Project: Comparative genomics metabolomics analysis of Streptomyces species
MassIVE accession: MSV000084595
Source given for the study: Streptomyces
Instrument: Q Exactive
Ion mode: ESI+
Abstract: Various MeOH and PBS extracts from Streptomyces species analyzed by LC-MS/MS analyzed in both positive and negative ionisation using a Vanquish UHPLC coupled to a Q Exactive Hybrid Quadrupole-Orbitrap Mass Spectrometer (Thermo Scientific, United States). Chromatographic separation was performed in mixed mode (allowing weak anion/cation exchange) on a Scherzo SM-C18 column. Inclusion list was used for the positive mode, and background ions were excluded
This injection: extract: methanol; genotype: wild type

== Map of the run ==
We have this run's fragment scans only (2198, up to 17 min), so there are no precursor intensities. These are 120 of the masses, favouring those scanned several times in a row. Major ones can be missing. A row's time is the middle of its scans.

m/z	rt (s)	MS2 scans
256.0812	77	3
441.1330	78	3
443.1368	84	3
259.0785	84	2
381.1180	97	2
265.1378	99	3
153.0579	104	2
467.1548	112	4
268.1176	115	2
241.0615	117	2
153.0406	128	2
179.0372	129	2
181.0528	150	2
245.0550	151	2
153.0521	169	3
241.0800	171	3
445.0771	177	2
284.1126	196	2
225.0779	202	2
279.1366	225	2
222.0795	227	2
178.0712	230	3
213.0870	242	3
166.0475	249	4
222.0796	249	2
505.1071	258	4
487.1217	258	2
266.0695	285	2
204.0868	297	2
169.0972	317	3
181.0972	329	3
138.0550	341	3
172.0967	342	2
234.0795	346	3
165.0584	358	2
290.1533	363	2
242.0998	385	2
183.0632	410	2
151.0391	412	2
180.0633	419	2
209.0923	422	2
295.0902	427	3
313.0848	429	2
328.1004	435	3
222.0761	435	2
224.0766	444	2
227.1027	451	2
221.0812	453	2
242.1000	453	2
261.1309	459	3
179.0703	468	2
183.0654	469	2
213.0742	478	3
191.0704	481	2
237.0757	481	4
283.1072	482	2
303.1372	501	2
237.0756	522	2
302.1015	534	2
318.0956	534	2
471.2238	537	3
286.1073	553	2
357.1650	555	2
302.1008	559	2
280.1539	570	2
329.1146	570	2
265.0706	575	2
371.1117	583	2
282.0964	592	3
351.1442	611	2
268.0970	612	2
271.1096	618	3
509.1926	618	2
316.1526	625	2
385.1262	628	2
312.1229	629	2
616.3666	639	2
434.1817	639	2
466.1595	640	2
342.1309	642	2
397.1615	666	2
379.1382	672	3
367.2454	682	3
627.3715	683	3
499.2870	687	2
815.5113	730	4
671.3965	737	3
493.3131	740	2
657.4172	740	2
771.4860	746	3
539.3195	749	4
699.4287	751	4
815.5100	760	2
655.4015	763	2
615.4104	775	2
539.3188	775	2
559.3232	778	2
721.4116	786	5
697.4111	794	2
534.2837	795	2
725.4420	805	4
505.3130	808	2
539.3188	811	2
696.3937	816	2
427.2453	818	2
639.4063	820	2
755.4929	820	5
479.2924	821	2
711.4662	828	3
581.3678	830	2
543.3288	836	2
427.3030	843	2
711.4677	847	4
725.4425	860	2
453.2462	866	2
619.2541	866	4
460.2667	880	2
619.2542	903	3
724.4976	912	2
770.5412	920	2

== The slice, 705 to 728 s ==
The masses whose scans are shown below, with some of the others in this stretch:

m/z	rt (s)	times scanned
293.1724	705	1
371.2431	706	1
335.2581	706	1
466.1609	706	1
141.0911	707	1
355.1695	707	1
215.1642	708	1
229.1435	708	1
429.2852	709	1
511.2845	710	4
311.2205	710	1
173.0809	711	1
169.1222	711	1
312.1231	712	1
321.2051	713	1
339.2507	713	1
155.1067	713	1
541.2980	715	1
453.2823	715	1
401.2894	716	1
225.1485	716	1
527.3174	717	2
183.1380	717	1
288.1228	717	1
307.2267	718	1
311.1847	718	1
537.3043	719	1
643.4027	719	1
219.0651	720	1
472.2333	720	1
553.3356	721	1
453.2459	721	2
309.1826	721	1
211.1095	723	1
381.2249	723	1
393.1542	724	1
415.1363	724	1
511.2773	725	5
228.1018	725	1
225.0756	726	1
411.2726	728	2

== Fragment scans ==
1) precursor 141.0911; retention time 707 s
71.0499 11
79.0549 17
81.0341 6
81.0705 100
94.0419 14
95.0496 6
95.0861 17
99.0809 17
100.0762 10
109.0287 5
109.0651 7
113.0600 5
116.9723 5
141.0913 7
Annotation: Ion C8H13O2+, likely [M+H]+ of C8H12O2; structure open. Estimated probability 0.73.
Peak assignments:
  141.0913 C8H13O2+ (precursor)
  113.0600 C6H9O2+ (loss of C2H4)
  109.0651 C7H9O+ (loss of CH4O)
  99.0809 C6H11O+ (loss of C2H2O)
  95.0861 C7H11+ (loss of CH2O2)
  95.0496 C6H7O+ (loss of C2H6O)
  94.0419 C6H6O+•
  81.0705 C6H9+ (loss of C2H4O2)
  81.0341 C5H5O+ (loss of C3H8O)
  79.0549 C6H7+ (loss of C2H6O2)
  71.0499 C4H7O+ (loss of C4H6O)

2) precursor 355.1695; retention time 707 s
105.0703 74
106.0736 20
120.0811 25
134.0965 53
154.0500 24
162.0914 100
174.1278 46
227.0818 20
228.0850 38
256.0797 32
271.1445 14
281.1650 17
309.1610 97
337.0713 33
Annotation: Low-mass fragments fit 174.1278 C12H16N+, 154.0500 C7H8NO3+, 134.0965 C9H12N+, 120.0811 C8H10N+, 105.0703 C8H9+. Often a marker: 120.0811 (phenylalanine immonium); isomers are possible.

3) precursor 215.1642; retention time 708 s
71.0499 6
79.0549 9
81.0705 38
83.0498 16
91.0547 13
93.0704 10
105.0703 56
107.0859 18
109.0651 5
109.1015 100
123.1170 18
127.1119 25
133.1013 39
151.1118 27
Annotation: The ion is C12H23O3+. Estimated probability 1.00.
Peak assignments:
  151.1118 C10H15O+
  133.1013 C10H13+
  127.1119 C8H15O+ (loss of C4H8O2)
  123.1170 C9H15+ (loss of C3H8O3)
  109.1015 C8H13+ (loss of C4H10O3)
  109.0651 C7H9O+
  107.0859 C8H11+
  105.0703 C8H9+
  93.0704 C7H9+
  91.0547 C7H7+
  83.0498 C5H7O+ (loss of C7H16O2)
  81.0705 C6H9+ (loss of C6H14O3)
  79.0549 C6H7+
  71.0499 C4H7O+ (loss of C8H16O2)

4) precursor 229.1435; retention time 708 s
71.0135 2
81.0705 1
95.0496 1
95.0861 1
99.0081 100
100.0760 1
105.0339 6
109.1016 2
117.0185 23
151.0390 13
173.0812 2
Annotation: Ion C12H21O4+, likely [M+H]+ of C12H20O4; structure open. Estimated probability 0.95. Class: Fatty Acyls.
Peak assignments:
  117.0185 C4H5O4+ (loss of C8H16)
  105.0339 C7H5O+
  99.0081 C4H3O3+ (loss of C8H18O)

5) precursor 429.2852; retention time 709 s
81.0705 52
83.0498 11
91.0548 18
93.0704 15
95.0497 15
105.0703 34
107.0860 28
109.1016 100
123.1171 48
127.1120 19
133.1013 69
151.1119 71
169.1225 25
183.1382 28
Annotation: Ion C23H41O7+, likely [M+H]+ of C23H40O7; structure open. Estimated probability 0.83.
Peak assignments:
  183.1382 C11H19O2+
  169.1225 C10H17O2+
  151.1119 C10H15O+
  133.1013 C10H13+
  127.1120 C8H15O+
  123.1171 C9H15+
  109.1016 C8H13+
  107.0860 C8H11+
  105.0703 C8H9+
  95.0497 C6H7O+
  93.0704 C7H9+
  91.0548 C7H7+
  83.0498 C5H7O+
  81.0705 C6H9+
Possible structures for C23H40O7 [M+H]+ (probability):
  CCCCCC(CC(O)CC(=O)OC(CC=CC(=O)OC)CCCCC)OC(C)=O (in silico) (0.06)
  CCCCCC1CC(OC)CC(=O)OC(CCCCC)CC(OC(C)=O)CC(=O)O1 (in silico) (0.04)
  none of these (0.90)

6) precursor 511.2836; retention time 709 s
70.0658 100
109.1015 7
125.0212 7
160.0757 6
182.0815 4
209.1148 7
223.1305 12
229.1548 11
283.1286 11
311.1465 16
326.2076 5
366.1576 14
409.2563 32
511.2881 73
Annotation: Low-mass fragments fit 109.1015 C8H13+, 70.0658 C4H8N+. Often a marker: 70.0658 (proline immonium); isomers are possible.

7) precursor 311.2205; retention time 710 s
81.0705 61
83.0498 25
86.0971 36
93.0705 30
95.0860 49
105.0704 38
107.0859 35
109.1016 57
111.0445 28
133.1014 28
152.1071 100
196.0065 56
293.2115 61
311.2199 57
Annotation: Mass differences fit H2O to 293.2115. Low-mass fragments fit 133.1014 C10H13+, 111.0445 C6H7O2+, 109.1016 C8H13+, 107.0859 C8H11+, 105.0704 C8H9+, 95.0860 C7H11+, 93.0705 C7H9+, 86.0971 C5H12N+, 83.0498 C5H7O+, 81.0705 C6H9+. Often a marker: 86.0971 (leucine or isoleucine immonium); isomers are possible.

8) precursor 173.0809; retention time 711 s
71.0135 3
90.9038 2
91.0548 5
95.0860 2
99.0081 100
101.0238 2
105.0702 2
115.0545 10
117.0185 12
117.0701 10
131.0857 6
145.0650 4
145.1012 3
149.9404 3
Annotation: Ion C8H13O4+, likely [M+H]+ of C8H12O4; structure open. Estimated probability 0.94.
Peak assignments:
  117.0185 C4H5O4+ (loss of C4H8)
  99.0081 C4H3O3+ (loss of C4H10O)
  91.0548 C7H7+
Possible structures for C8H12O4 [M+H]+ (probability):
  butyl maleate, CCCCOC(=O)C=CC(=O)O (0.28)
  Diethyl maleate, CCOC(=O)C=CC(=O)OCC (0.13)
  none of these (0.59)

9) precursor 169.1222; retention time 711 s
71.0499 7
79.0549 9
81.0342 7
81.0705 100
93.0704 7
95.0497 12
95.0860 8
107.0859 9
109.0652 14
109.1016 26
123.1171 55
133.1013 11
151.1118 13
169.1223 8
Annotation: The ion is C10H17O2+. Estimated probability 1.00.
Peak assignments:
  169.1223 C10H17O2+ (precursor)
  151.1118 C10H15O+ (loss of H2O)
  133.1013 C10H13+ (loss of 2 H2O)
  123.1171 C9H15+ (loss of CH2O2)
  109.1016 C8H13+ (loss of C2H4O2)
  109.0652 C7H9O+ (loss of C3H8O)
  107.0859 C8H11+ (loss of C2H6O2)
  95.0860 C7H11+ (loss of C3H6O2)
  95.0497 C6H7O+ (loss of C4H10O)
  93.0704 C7H9+ (loss of C3H8O2)
  81.0705 C6H9+ (loss of C4H8O2)
  81.0342 C5H5O+ (loss of C5H12O)
  79.0549 C6H7+ (loss of C4H10O2)
  71.0499 C4H7O+ (loss of C6H10O)

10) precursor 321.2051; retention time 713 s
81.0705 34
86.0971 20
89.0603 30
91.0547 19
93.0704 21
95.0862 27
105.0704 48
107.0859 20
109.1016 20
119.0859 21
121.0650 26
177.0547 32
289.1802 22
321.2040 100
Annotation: Mass differences fit CH4O to 289.1802. Low-mass fragments fit 121.0650 C8H9O+, 119.0859 C9H11+, 109.1016 C8H13+, 107.0859 C8H11+, 105.0704 C8H9+, 95.0862 C7H11+, 93.0704 C7H9+, 91.0547 C7H7+, 89.0603 C4H9O2+, 86.0971 C5H12N+, 81.0705 C6H9+. Often a marker: 91.0547 (benzyl or tropylium), 89.0603 (polyethylene glycol unit), 86.0971 (leucine or isoleucine immonium); isomers are possible.

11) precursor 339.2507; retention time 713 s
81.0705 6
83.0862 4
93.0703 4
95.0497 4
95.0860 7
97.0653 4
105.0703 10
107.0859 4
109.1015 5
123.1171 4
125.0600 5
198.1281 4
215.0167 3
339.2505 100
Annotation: Low-mass fragments fit 125.0600 C7H9O2+, 123.1171 C9H15+, 109.1015 C8H13+, 107.0859 C8H11+, 105.0703 C8H9+, 97.0653 C6H9O+, 95.0860 C7H11+, 95.0497 C6H7O+, 93.0703 C7H9+, 83.0862 C6H11+, 81.0705 C6H9+.

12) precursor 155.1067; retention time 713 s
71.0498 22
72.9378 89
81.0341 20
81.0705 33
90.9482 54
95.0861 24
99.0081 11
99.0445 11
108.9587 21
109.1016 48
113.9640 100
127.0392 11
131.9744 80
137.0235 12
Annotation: Ion C9H15O2+, likely [M+H]+ of C9H14O2; structure open. Some main peaks are unassigned, so the spectrum may be mixed.

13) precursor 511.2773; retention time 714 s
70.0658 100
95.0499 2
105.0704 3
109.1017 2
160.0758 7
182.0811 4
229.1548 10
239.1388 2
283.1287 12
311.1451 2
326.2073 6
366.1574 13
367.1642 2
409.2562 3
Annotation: Ion C24H39N4O8+, likely [M+H]+ of C24H38N4O8; structure open. Estimated probability 0.92.
Peak assignments:
  366.1574 C21H22N2O4+•
  326.2073 C16H28N3O4+ (loss of C8H11NO4)
  283.1287 C13H19N2O5+
  229.1548 C11H21N2O3+
  160.0758 C10H10NO+
  70.0658 C4H8N+

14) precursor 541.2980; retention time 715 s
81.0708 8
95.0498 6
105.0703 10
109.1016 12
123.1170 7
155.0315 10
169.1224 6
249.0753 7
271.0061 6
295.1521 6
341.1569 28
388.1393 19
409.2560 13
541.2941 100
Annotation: Mass differences fit C5H8O4 to 409.2560. Low-mass fragments fit 169.1224 C10H17O2+, 123.1170 C9H15+, 109.1016 C8H13+, 105.0703 C8H9+, 95.0498 C6H7O+.

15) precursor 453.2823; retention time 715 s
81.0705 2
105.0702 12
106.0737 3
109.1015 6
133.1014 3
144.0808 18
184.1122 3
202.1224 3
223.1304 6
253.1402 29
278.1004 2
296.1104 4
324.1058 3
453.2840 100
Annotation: Low-mass fragments fit 144.0808 C10H10N+, 133.1014 C10H13+, 109.1015 C8H13+, 105.0702 C8H9+, 81.0705 C6H9+.

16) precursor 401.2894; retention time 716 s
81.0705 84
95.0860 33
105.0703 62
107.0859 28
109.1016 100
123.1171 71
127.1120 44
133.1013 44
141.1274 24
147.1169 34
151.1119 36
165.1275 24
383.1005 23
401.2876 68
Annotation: Ranked ion formulas (unconfirmed): C22H41O6+ 0.84. Top candidate: [M+H]+ of C22H40O6. If C22H41O6+: assigned ions: 165.1275 C11H17O+, 151.1119 C10H15O+, 147.1169 C11H15+, 141.1274 C9H17O+, 133.1013 C10H13+, 127.1120 C8H15O+, 123.1171 C9H15+, 109.1016 C8H13+, 107.0859 C8H11+, 105.0703 C8H9+, 95.0860 C7H11+, 81.0705 C6H9+.

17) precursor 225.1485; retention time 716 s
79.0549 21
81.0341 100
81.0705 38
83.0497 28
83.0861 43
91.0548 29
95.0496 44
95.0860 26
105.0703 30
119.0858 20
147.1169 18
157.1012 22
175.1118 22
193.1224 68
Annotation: Ion C13H21O3+, likely [M+H]+ of C13H20O3; structure open. Estimated probability 0.97.
Peak assignments:
  193.1224 C12H17O2+ (loss of CH4O)
  175.1118 C12H15O+
  157.1012 C12H13+
  147.1169 C11H15+ (loss of C2H6O3)
  119.0858 C9H11+ (loss of C4H10O3)
  105.0703 C8H9+ (loss of C5H12O3)
  95.0860 C7H11+ (loss of C6H10O3)
  95.0496 C6H7O+ (loss of C7H14O2)
  91.0548 C7H7+ (loss of C6H14O3)
  83.0861 C6H11+ (loss of C7H10O3)
  83.0497 C5H7O+ (loss of C8H14O2)
  81.0705 C6H9+ (loss of C7H12O3)
  81.0341 C5H5O+ (loss of C8H16O2)
  79.0549 C6H7+ (loss of C7H14O3)
Possible structures for C13H20O3 [M+H]+ (probability):
  methyl 8-(furan-2-yl)octanoate, COC(=O)CCCCCCCc1ccco1 (0.18)
  none of these (0.82)

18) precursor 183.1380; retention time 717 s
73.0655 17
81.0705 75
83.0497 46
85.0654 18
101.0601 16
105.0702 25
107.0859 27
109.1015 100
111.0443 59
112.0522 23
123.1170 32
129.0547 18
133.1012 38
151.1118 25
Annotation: The ion is C11H19O2+. Estimated probability 1.00.
Peak assignments:
  151.1118 C10H15O+ (loss of CH4O)
  133.1012 C10H13+
  123.1170 C9H15+ (loss of C2H4O2)
  111.0443 C6H7O2+ (loss of C5H12)
  109.1015 C8H13+ (loss of C3H6O2)
  107.0859 C8H11+ (loss of C3H8O2)
  105.0702 C8H9+
  101.0601 C5H9O2+ (loss of C6H10)
  85.0654 C5H9O+ (loss of C6H10O)
  83.0497 C5H7O+ (loss of C6H12O)
  81.0705 C6H9+ (loss of C5H10O2)
  73.0655 C4H9O+ (loss of C7H10O)

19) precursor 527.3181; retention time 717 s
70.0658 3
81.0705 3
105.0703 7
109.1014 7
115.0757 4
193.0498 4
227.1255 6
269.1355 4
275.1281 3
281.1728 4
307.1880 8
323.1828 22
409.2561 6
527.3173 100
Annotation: Low-mass fragments fit 115.0757 C6H11O2+, 109.1014 C8H13+, 105.0703 C8H9+, 81.0705 C6H9+, 70.0658 C4H8N+. Often a marker: 70.0658 (proline immonium); isomers are possible.

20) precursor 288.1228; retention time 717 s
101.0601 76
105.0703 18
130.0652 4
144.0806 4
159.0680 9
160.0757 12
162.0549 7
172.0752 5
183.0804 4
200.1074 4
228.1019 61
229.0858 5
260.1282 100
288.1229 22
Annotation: The ion is C16H18NO4+. Estimated probability 0.99.
Peak assignments:
  288.1229 C16H18NO4+ (precursor)
  260.1282 C15H18NO3+ (loss of CO)
  229.0858 C14H13O3+ (loss of C2H5NO)
  228.1019 C14H14NO2+ (loss of C2H4O2)
  200.1074 C13H14NO+ (loss of C3H4O3)
  172.0752 C11H10NO+ (loss of C5H8O3)
  162.0549 C9H8NO2+ (loss of C7H10O2)
  160.0757 C10H10NO+ (loss of C6H8O3)
  105.0703 C8H9+ (loss of C8H9NO4)
  101.0601 C5H9O2+ (loss of C11H9NO2)

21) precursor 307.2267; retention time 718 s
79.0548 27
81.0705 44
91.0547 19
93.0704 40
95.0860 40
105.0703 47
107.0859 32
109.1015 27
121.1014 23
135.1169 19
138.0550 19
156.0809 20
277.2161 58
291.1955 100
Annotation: The ion is C19H31O3+. Estimated probability 1.00.
Peak assignments:
  291.1955 C18H27O3+ (loss of CH4)
  277.2161 C18H29O2+ (loss of CH2O)
  135.1169 C10H15+ (loss of C9H16O3)
  121.1014 C9H13+ (loss of C10H18O3)
  109.1015 C8H13+ (loss of C11H18O3)
  107.0859 C8H11+
  105.0703 C8H9+
  95.0860 C7H11+
  93.0704 C7H9+
  91.0547 C7H7+
  81.0705 C6H9+
  79.0548 C6H7+

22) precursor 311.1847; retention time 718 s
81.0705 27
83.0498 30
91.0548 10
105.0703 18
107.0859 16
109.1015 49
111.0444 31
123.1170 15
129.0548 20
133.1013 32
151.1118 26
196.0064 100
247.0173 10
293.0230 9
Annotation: Tentative composition C17H27O5+. This ion alone may not settle the call. Estimated probability 0.86.
Peak assignments:
  151.1118 C10H15O+ (loss of C7H12O4)
  133.1013 C10H13+ (loss of C7H14O5)
  129.0548 C6H9O3+ (loss of C11H18O2)
  123.1170 C9H15+ (loss of C8H12O5)
  111.0444 C6H7O2+
  109.1015 C8H13+
  107.0859 C8H11+
  105.0703 C8H9+
  91.0548 C7H7+
  83.0498 C5H7O+
  81.0705 C6H9+

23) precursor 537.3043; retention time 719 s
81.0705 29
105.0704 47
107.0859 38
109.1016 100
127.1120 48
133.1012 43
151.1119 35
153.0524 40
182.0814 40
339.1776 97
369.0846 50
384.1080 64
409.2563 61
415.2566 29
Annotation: Low-mass fragments fit 151.1119 C10H15O+, 133.1012 C10H13+, 127.1120 C8H15O+, 109.1016 C8H13+, 107.0859 C8H11+, 105.0704 C8H9+, 81.0705 C6H9+.

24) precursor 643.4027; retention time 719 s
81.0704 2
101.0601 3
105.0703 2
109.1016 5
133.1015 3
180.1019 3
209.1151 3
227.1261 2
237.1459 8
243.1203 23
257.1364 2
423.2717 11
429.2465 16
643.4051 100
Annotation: Low-mass fragments fit 133.1015 C10H13+, 109.1016 C8H13+, 105.0703 C8H9+, 101.0601 C5H9O2+, 81.0704 C6H9+. Ranked ion formulas (unconfirmed): C32H60NaO11+ 0.18.

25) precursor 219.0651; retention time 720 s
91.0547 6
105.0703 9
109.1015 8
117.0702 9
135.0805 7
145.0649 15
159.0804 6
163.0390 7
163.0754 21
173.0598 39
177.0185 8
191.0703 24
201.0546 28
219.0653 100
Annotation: Mass differences fit H2O to 201.0546, CO to 191.0703, CH2O2 to 173.0598, C2H2O3 to 145.0649. Ranked ion formulas (unconfirmed): C12H11O4+ 0.80. Top candidate: [M+H]+ of C12H10O4. If C12H11O4+: peaks explained: 201.0546 C12H9O3+, 191.0703 C11H11O3+, 177.0185 C9H5O4+, 173.0598 C11H9O2+, 163.0754 C10H11O2+, 163.0390 C9H7O3+, 145.0649 C10H9O+, 135.0805 C9H11O+, 117.0702 C9H9+, 105.0703 C8H9+, 91.0547 C7H7+.

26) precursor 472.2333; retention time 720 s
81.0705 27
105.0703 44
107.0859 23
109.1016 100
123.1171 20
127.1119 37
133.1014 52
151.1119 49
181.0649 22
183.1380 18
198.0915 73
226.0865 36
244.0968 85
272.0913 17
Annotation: Tentative composition C26H34NO7+. Estimated probability 0.62.
Peak assignments:
  244.0968 C14H14NO3+
  226.0865 C14H12NO2+
  198.0915 C13H12NO+
  183.1380 C11H19O2+
  181.0649 C13H9O+
  151.1119 C10H15O+
  133.1014 C10H13+
  127.1119 C8H15O+
  123.1171 C9H15+
  109.1016 C8H13+
  107.0859 C8H11+
  105.0703 C8H9+
  81.0705 C6H9+

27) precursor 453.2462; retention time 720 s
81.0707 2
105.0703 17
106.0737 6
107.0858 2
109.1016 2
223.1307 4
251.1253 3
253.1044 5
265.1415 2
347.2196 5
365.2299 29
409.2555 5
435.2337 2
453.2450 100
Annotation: Low-mass fragments fit 109.1016 C8H13+, 107.0858 C8H11+, 105.0703 C8H9+, 81.0707 C6H9+.

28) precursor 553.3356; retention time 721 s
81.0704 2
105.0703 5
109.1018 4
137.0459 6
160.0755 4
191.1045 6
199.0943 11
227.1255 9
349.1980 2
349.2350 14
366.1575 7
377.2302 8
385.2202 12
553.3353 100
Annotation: Low-mass fragments fit 137.0459 C5H5N4O+, 109.1018 C8H13+, 105.0703 C8H9+, 81.0704 C6H9+.

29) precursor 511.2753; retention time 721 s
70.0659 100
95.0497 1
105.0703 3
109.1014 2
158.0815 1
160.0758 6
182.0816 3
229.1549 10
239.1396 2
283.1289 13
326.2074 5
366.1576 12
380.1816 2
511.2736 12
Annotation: Ion C24H39N4O8+, likely [M+H]+ of C24H38N4O8; structure open. Estimated probability 0.93.
Peak assignments:
  511.2736 C24H39N4O8+ (precursor)
  366.1576 C21H22N2O4+•
  326.2074 C16H28N3O4+ (loss of C8H11NO4)
  283.1289 C13H19N2O5+
  229.1549 C11H21N2O3+
  160.0758 C10H10NO+
  70.0659 C4H8N+

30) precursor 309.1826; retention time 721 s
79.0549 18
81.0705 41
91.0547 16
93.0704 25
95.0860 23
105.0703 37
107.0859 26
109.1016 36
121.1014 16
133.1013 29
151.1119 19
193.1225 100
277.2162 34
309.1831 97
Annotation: The ion is C19H26NaO2+. This ion alone may not settle the call. Estimated probability 0.92.
Peak assignments:
  309.1831 C19H26NaO2+ (precursor)
  193.1225 C12H17O2+ (loss of C7H9Na)
  151.1119 C10H15O+ (loss of C9H11NaO)
  133.1013 C10H13+ (loss of C9H13NaO2)
  121.1014 C9H13+ (loss of C10H13NaO2)
  109.1016 C8H13+
  107.0859 C8H11+
  105.0703 C8H9+
  95.0860 C7H11+
  93.0704 C7H9+
  91.0547 C7H7+
  81.0705 C6H9+
  79.0549 C6H7+

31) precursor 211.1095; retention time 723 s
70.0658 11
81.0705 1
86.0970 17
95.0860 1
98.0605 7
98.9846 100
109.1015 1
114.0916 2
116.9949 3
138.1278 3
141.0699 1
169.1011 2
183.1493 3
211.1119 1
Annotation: Low-mass fragments fit 98.0605 C5H8NO+, 86.0970 C5H12N+, 70.0658 C4H8N+. Often a marker: 86.0970 (leucine or isoleucine immonium); isomers are possible.

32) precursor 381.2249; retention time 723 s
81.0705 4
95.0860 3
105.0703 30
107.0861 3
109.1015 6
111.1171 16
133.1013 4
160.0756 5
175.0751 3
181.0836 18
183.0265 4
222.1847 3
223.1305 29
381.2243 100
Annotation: Tentative composition C19H34NaO6+. This ion alone may not settle the call. Estimated probability 0.66.
Peak assignments:
  381.2243 C19H34NaO6+ (precursor)
  223.1305 C11H20NaO3+ (loss of C8H14O3)
  183.0265 C6H8NaO5+ (loss of C13H26O)
  181.0836 C8H14NaO3+
  175.0751 C11H11O2+
  133.1013 C10H13+
  111.1171 C8H15+
  109.1015 C8H13+
  107.0861 C8H11+
  105.0703 C8H9+
  95.0860 C7H11+
  81.0705 C6H9+

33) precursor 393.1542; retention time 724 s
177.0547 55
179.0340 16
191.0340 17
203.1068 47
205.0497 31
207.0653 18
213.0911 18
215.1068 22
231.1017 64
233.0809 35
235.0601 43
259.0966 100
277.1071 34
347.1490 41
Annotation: Ion C20H25O8+, likely [M+H]+ of C20H24O8; structure open. Estimated probability 0.78.
Peak assignments:
  347.1490 C19H23O6+ (loss of CH2O2)
  277.1071 C15H17O5+ (loss of C5H8O3)
  259.0966 C15H15O4+ (loss of C5H10O4)
  235.0601 C12H11O5+ (loss of C8H14O3)
  233.0809 C13H13O4+ (loss of C7H12O4)
  231.1017 C14H15O3+ (loss of C6H10O5)
  215.1068 C14H15O2+ (loss of C6H10O6)
  213.0911 C14H13O2+ (loss of C6H12O6)
  207.0653 C11H11O4+ (loss of C9H14O4)
  205.0497 C11H9O4+ (loss of C9H16O4)
  203.1068 C13H15O2+ (loss of C7H10O6)
  191.0340 C10H7O4+
  179.0340 C9H7O4+
  177.0547 C10H9O3+

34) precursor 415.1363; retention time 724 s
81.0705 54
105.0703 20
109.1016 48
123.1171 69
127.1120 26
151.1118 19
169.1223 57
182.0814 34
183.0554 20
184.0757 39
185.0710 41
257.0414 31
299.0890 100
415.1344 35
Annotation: Appears at about the same time as scan 33, and the two masses fit one molecule, C20H24O8, as [M+H]+ there and [M+Na]+ here. From this scan alone: Low-mass fragments fit 151.1118 C10H15O+, 127.1120 C8H15O+, 123.1171 C9H15+, 109.1016 C8H13+, 105.0703 C8H9+, 81.0705 C6H9+.

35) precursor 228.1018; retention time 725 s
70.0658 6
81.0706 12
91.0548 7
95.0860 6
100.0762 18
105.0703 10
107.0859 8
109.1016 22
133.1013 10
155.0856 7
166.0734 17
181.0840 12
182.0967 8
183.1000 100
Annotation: Tentative composition C14H14NO2+. The call may need more than this one scan. Some main peaks are unassigned, so the spectrum may be mixed.

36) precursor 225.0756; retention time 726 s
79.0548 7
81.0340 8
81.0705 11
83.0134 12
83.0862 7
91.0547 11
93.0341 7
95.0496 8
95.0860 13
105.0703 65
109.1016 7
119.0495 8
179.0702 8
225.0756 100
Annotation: Ion C11H13O5+, likely [M+H]+ of C11H12O5; structure open. Estimated probability 0.94.
Peak assignments:
  225.0756 C11H13O5+ (precursor)
  179.0702 C10H11O3+ (loss of CH2O2)
  119.0495 C8H7O+ (loss of C3H6O4)
  109.1016 C8H13+ (loss of C3O5)
  105.0703 C8H9+ (loss of C3H4O5)
  95.0860 C7H11+ (loss of C4H2O5)
  95.0496 C6H7O+ (loss of C5H6O4)
  93.0341 C6H5O+ (loss of C5H8O4)
  91.0547 C7H7+ (loss of C4H6O5)
  83.0134 C4H3O2+ (loss of C7H10O3)
  81.0705 C6H9+ (loss of C5H4O5)
  81.0340 C5H5O+ (loss of C6H8O4)
  79.0548 C6H7+ (loss of C5H6O5)
Possible structures for C11H12O5 [M+H]+ (probability):
  COc1c(CO)c(C=CC=O)oc(=O)c1C (in silico) (0.09)
  Multiforisin A, CC=Cc1oc(=O)c(CO)c(OC)c1C=O (0.03)
  none of these (0.88)

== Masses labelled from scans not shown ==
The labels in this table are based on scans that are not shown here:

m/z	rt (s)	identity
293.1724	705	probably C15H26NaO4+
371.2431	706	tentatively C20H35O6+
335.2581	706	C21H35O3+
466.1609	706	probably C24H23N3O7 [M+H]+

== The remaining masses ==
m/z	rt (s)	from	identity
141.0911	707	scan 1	probably C8H12O2 [M+H]+
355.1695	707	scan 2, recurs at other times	unknown (perhaps background, or a peak's tail)
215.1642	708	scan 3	C12H23O3+
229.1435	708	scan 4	probably C12H20O4 [M+H]+
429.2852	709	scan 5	probably C23H40O7 [M+H]+
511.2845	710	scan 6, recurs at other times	unknown (perhaps background, or a peak's tail)
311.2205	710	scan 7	unknown
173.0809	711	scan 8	probably C8H12O4 [M+H]+
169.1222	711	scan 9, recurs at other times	C10H17O2+ (perhaps background, or a peak's tail)
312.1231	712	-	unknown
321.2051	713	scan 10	unknown
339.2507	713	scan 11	unknown
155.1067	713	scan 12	probably C9H14O2 [M+H]+ (the spectrum may be mixed)
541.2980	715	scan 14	unknown
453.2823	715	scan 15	unknown
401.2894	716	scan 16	unknown
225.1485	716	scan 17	probably C13H20O3 [M+H]+
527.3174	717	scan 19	unknown
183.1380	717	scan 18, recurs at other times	C11H19O2+ (perhaps background, or a peak's tail)
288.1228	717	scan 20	C16H18NO4+
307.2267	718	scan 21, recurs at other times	C19H31O3+ (perhaps background, or a peak's tail)
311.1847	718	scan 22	tentatively C17H27O5+
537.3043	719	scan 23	unknown
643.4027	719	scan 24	unknown
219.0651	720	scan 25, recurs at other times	unknown (perhaps background, or a peak's tail)
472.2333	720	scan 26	tentatively C26H34NO7+
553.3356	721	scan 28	unknown
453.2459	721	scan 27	unknown
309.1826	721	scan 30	probably C19H26NaO2+
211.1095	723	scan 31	unknown
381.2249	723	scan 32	tentatively C19H34NaO6+
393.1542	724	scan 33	probably C20H24O8 [M+H]+
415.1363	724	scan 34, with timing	probably [M+Na]+ of the molecule that gives 393.1542 (C20H24O8)
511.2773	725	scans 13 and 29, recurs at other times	probably C24H38N4O8 [M+H]+ (perhaps background, or a peak's tail)
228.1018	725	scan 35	tentatively C14H14NO2+ (the spectrum may be mixed)
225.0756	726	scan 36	probably C11H12O5 [M+H]+
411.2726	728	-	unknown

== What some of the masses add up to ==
- At 724 s, 2 masses probably come from one molecule, C20H24O8: 393.1542 [M+H]+ and 415.1363 [M+Na]+.